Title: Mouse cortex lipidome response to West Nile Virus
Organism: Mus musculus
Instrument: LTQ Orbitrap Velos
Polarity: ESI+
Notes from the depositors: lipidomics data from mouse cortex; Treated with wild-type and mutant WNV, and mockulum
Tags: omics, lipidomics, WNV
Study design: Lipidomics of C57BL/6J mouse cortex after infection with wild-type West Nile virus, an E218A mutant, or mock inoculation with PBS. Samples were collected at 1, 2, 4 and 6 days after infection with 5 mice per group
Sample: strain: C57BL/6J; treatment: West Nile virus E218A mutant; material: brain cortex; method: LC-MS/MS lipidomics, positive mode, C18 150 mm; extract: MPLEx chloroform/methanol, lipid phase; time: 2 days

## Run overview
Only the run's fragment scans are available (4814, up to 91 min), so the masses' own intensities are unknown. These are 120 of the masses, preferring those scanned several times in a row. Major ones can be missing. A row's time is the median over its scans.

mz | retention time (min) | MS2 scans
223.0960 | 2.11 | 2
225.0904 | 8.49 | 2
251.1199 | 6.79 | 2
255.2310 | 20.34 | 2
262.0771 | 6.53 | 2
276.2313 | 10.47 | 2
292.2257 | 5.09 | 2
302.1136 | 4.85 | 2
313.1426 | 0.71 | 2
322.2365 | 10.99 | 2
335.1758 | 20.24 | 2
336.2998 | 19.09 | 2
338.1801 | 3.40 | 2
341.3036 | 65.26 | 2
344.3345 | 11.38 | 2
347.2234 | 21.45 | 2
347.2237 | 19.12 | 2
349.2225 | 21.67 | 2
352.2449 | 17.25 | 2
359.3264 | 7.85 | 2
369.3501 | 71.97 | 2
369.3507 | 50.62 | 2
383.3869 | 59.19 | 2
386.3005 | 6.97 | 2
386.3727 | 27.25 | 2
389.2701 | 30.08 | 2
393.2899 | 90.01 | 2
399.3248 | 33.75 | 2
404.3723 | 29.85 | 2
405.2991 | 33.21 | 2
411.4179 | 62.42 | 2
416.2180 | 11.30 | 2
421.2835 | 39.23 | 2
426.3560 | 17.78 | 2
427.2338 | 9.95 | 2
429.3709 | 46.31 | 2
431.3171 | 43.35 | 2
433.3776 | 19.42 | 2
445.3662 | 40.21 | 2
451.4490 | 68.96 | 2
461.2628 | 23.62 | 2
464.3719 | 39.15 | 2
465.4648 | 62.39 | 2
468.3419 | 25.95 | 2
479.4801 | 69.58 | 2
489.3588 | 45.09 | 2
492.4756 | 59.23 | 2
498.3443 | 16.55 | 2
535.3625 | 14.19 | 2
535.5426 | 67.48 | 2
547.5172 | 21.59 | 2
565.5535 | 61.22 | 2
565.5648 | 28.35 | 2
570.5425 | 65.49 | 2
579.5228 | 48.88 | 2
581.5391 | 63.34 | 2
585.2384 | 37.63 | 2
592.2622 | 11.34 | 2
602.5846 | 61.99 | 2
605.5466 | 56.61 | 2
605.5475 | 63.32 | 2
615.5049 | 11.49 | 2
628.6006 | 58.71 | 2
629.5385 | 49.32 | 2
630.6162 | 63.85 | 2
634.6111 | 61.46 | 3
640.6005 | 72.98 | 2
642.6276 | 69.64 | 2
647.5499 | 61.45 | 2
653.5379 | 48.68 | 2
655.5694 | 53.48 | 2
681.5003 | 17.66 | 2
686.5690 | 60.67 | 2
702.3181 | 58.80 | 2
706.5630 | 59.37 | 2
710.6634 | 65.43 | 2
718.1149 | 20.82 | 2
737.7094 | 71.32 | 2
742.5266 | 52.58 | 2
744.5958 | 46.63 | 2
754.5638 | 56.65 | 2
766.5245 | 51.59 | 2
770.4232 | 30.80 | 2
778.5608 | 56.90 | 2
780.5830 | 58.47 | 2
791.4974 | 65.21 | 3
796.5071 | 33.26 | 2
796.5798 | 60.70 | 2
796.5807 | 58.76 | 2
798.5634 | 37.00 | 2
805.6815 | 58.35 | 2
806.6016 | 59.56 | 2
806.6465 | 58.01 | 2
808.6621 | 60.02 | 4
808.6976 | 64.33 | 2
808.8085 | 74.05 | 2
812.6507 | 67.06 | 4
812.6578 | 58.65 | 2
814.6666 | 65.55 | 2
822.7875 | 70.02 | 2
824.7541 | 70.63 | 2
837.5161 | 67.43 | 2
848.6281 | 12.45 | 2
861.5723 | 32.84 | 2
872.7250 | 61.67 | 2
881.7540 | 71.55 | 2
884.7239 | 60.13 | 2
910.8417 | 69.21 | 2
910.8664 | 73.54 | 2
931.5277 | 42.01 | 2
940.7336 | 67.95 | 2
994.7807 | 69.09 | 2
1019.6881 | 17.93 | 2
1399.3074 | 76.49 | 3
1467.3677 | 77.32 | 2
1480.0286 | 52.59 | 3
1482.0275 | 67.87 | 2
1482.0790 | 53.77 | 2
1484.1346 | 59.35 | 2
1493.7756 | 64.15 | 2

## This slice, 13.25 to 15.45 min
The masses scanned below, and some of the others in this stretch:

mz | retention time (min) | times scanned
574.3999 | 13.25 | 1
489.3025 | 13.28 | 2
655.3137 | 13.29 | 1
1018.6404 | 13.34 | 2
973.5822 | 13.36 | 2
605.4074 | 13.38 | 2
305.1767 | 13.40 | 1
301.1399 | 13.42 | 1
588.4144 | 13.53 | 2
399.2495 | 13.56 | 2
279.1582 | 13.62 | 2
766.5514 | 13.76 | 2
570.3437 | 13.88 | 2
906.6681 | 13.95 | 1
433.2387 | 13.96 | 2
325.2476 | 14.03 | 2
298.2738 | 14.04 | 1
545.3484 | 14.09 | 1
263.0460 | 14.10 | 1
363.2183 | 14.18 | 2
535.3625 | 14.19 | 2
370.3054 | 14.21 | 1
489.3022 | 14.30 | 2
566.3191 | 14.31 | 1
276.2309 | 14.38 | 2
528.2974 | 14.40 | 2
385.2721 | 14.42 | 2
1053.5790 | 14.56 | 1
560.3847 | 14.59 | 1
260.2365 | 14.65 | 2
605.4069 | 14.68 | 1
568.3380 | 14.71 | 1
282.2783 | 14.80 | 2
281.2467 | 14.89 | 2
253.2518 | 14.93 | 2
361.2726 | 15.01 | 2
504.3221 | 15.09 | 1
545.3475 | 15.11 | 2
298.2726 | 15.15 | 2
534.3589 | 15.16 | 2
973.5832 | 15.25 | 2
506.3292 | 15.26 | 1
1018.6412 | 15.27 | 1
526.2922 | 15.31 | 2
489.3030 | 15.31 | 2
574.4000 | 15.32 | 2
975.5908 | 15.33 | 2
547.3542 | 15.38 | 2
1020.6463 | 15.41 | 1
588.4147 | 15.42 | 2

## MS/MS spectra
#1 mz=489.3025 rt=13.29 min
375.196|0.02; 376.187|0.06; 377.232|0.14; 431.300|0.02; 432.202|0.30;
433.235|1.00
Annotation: Ion formula probably C29H44O4P+. The selected precursor is its M+2 isotope peak.

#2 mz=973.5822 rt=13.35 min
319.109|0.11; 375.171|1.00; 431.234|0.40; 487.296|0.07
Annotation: Fragments: 375.171 C21H28O4P+, 319.109 C17H20O4P+. Ion formula probably C58H87O8P2+.

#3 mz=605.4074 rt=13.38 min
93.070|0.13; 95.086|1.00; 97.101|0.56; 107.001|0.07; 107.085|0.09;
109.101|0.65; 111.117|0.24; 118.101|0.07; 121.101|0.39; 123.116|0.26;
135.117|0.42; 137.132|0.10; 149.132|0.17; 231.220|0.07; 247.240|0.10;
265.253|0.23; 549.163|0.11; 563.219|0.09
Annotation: Small ions: 135.117 C10H15+, 121.101 C9H13+, 109.101 C8H13+, 97.101 C7H13+, 95.086 C7H11+. No formula scored well. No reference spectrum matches.

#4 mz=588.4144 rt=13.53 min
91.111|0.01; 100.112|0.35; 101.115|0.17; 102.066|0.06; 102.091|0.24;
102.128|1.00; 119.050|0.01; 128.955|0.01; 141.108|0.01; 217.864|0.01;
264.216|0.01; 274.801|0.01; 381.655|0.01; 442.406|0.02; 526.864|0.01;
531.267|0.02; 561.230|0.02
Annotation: Small ions: 102.128 C6H16N+, 102.091 C5H12NO+, 100.112 C6H14N+. Candidate ion formulas, none certain: C37H54N3O3+, score 0.15. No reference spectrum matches.

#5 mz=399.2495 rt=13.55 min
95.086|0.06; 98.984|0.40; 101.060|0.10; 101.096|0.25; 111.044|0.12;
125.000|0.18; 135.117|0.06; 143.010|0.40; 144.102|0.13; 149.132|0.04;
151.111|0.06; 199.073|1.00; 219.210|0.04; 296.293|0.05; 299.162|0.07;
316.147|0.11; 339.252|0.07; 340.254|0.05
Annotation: Fragments: 199.073 C6H16O5P+, 143.010 C2H8O5P+, 101.096 C6H13O+, 98.984 H4O4P+. Tentatively Tri(butoxyethyl)phosphate, CCCCOCCOP(=O)(OCCOCCCC)OCCOCCCC (C18H39O7P, [M+H]+).
Chance of each structure for C18H39O7P [M+H]+:
  Tri(butoxyethyl)phosphate, CCCCOCCOP(=O)(OCCOCCCC)OCCOCCCC 0.52
  not listed 0.48

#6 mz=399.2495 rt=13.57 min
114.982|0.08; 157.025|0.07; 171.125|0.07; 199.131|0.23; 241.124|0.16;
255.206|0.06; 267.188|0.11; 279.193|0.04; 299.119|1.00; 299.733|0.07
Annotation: The ion is C18H40O7P+. A better scan would help confirm this. Some main peaks are unassigned, so the spectrum may be mixed.

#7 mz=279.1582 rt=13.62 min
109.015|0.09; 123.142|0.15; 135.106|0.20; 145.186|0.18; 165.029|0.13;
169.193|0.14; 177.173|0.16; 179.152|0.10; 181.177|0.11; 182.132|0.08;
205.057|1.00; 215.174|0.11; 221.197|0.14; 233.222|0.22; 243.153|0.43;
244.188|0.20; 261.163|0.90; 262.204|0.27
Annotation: The ion is C16H23O4+. A better scan would help confirm this. Some main peaks are unassigned, so the spectrum may be mixed.

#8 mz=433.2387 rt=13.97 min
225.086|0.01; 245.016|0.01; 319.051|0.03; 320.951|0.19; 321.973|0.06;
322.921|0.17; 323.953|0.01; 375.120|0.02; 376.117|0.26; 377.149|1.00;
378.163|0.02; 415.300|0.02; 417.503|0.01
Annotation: Ion formula probably C28H34ClN2+. Some main peaks are unassigned, so the spectrum may be mixed.

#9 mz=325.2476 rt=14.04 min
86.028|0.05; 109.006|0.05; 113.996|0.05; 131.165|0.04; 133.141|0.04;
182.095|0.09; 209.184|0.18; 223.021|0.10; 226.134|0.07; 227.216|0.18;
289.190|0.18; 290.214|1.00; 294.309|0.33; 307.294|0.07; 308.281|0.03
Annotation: Ion formula probably C18H33N2O3+. Another ion of the same compound would help confirm this.

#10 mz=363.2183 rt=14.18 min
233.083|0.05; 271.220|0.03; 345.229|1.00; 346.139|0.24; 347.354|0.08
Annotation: Ion formula probably C21H32ClN2O+. Some main peaks are unassigned, so the spectrum may be mixed.

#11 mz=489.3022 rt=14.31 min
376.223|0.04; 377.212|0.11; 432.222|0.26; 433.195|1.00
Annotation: Ion formula probably C29H44O4P+. The selected precursor is its M+2 isotope peak.

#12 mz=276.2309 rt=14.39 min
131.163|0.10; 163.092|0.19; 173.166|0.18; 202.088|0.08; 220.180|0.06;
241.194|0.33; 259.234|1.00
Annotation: Mass differences fit H2O + NH3 to 241.194. Ion formula probably C18H30NO+. Some main peaks are unassigned, so the spectrum may be mixed.

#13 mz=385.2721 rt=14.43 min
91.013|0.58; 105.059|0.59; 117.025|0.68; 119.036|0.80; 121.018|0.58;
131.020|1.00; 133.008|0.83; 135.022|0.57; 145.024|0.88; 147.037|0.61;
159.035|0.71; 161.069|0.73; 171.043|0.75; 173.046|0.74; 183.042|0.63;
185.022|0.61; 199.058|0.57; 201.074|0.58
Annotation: Ion formula probably C25H37O3+. Some main peaks are unassigned, so the spectrum may be mixed.

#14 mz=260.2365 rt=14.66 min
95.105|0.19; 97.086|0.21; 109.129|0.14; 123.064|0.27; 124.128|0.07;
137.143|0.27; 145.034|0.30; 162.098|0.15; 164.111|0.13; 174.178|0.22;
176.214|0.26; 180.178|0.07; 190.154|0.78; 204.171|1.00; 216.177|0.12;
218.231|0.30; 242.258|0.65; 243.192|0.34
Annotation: The ion is C18H30N+. A better scan would help confirm this. Some main peaks are unassigned, so the spectrum may be mixed.

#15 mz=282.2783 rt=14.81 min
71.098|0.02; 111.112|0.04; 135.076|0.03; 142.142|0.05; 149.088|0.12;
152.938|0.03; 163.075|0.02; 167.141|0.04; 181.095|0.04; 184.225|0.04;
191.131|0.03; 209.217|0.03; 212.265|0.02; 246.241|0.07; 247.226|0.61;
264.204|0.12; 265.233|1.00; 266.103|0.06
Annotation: Ion formula probably C18H36NO+. Some main peaks are unassigned, so the spectrum may be mixed.

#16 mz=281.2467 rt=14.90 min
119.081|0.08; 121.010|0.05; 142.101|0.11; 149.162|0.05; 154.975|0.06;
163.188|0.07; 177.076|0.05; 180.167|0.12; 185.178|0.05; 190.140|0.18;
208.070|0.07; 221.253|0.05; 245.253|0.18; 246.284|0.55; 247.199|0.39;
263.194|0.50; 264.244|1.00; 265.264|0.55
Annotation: The ion is C18H33O2+. A better scan would help confirm this. Some main peaks are unassigned, so the spectrum may be mixed.

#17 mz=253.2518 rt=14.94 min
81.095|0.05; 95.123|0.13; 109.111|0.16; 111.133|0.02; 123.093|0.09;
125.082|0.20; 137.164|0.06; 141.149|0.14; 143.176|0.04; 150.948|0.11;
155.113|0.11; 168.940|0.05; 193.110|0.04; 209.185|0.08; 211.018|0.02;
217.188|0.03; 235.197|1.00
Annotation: The ion is C17H33O+. A better scan would help confirm this. Some main peaks are unassigned, so the spectrum may be mixed.

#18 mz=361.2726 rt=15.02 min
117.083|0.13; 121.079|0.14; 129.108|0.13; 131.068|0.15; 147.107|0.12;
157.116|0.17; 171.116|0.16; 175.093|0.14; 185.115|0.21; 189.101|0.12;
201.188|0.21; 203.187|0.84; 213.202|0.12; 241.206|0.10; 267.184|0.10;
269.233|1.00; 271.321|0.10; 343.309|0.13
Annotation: The ion is C23H37O3+. A better scan would help confirm this. Some main peaks are unassigned, so the spectrum may be mixed.

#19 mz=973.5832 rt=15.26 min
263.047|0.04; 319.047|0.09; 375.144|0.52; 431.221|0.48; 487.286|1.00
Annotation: Ion formula probably C58H87O8P2+. A better scan would help confirm this.

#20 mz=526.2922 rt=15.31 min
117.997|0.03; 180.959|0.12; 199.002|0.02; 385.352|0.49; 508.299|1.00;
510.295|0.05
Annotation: The ion is C27H45NO7P+. A better scan would help confirm this.

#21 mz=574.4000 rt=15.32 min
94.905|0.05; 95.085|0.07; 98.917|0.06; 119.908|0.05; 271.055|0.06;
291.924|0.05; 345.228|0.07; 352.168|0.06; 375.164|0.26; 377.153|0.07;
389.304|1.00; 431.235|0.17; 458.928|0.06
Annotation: Small ions: 95.085 C7H11+. Candidate ion formulas, none certain: C34H57NO4P+, score 0.15. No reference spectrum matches.

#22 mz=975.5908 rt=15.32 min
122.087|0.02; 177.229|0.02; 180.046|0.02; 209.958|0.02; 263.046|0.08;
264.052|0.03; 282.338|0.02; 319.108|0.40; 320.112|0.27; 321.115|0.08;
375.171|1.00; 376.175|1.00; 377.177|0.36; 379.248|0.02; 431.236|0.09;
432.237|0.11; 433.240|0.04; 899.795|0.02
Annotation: Ion formula probably C58H87O8P2+. The selected precursor is its M+2 isotope peak.

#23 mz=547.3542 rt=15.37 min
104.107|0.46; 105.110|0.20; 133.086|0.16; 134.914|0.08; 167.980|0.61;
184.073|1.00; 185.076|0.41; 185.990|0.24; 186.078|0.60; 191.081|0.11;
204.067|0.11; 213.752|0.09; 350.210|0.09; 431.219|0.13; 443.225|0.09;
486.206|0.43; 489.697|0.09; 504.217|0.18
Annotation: Small ions: 133.086 C6H13O3+, 104.107 C5H14NO+. No formula scored well. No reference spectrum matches.

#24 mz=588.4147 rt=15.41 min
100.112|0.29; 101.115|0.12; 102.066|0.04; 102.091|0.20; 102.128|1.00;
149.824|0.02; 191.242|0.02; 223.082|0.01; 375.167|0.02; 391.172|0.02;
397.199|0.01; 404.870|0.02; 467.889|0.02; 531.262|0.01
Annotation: Small ions: 102.128 C6H16N+, 102.091 C5H12NO+, 100.112 C6H14N+. No formula scored well. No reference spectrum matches.

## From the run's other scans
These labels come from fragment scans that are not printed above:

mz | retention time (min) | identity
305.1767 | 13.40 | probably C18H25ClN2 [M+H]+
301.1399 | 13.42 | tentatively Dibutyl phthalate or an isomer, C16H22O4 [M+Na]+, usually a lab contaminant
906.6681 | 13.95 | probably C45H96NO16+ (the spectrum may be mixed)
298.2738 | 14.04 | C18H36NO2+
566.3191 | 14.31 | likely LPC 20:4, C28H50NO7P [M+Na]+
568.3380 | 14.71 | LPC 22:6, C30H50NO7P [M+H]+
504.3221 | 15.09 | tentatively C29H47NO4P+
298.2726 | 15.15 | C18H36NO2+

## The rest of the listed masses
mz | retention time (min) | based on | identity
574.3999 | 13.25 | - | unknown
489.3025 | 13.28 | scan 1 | perhaps an isotope peak of C29H44O4P+
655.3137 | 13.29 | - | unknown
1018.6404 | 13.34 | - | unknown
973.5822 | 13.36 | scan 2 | tentatively C58H87O8P2+
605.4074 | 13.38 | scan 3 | unknown
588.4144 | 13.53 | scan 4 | unknown
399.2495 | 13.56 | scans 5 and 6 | tentatively Tri(butoxyethyl)phosphate, C18H39O7P [M+H]+, usually a lab contaminant
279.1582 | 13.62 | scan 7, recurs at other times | probably C16H23O4+ (the spectrum may be mixed) (perhaps background, or a peak's tail)
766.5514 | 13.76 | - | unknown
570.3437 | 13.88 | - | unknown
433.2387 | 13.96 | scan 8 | tentatively C28H34ClN2+ (the spectrum may be mixed)
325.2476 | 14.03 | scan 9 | tentatively C18H33N2O3+
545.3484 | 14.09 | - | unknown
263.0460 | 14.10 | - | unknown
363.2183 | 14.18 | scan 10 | tentatively C21H32ClN2O+ (the spectrum may be mixed)
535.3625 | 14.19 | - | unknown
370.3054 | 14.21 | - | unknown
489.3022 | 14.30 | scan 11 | perhaps an isotope peak of C29H44O4P+
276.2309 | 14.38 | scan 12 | tentatively C18H30NO+ (the spectrum may be mixed)
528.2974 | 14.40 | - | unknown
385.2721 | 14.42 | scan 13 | tentatively C25H37O3+ (the spectrum may be mixed)
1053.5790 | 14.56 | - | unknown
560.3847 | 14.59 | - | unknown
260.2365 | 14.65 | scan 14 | probably C18H30N+ (the spectrum may be mixed)
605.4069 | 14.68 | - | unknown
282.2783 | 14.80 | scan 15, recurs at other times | tentatively C18H36NO+ (the spectrum may be mixed) (perhaps background, or a peak's tail)
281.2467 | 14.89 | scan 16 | probably C18H33O2+ (the spectrum may be mixed)
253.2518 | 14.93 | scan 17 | probably C17H33O+ (the spectrum may be mixed)
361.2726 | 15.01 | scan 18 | probably C23H37O3+ (the spectrum may be mixed)
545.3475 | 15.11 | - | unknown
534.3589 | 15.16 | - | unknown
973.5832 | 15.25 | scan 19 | tentatively C58H87O8P2+
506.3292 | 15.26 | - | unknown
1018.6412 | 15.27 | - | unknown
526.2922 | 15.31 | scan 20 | probably C27H45NO7P+
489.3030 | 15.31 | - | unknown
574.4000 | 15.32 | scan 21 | unknown
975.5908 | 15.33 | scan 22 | perhaps an isotope peak of C58H87O8P2+
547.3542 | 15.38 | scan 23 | unknown
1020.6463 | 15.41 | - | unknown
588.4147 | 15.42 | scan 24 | unknown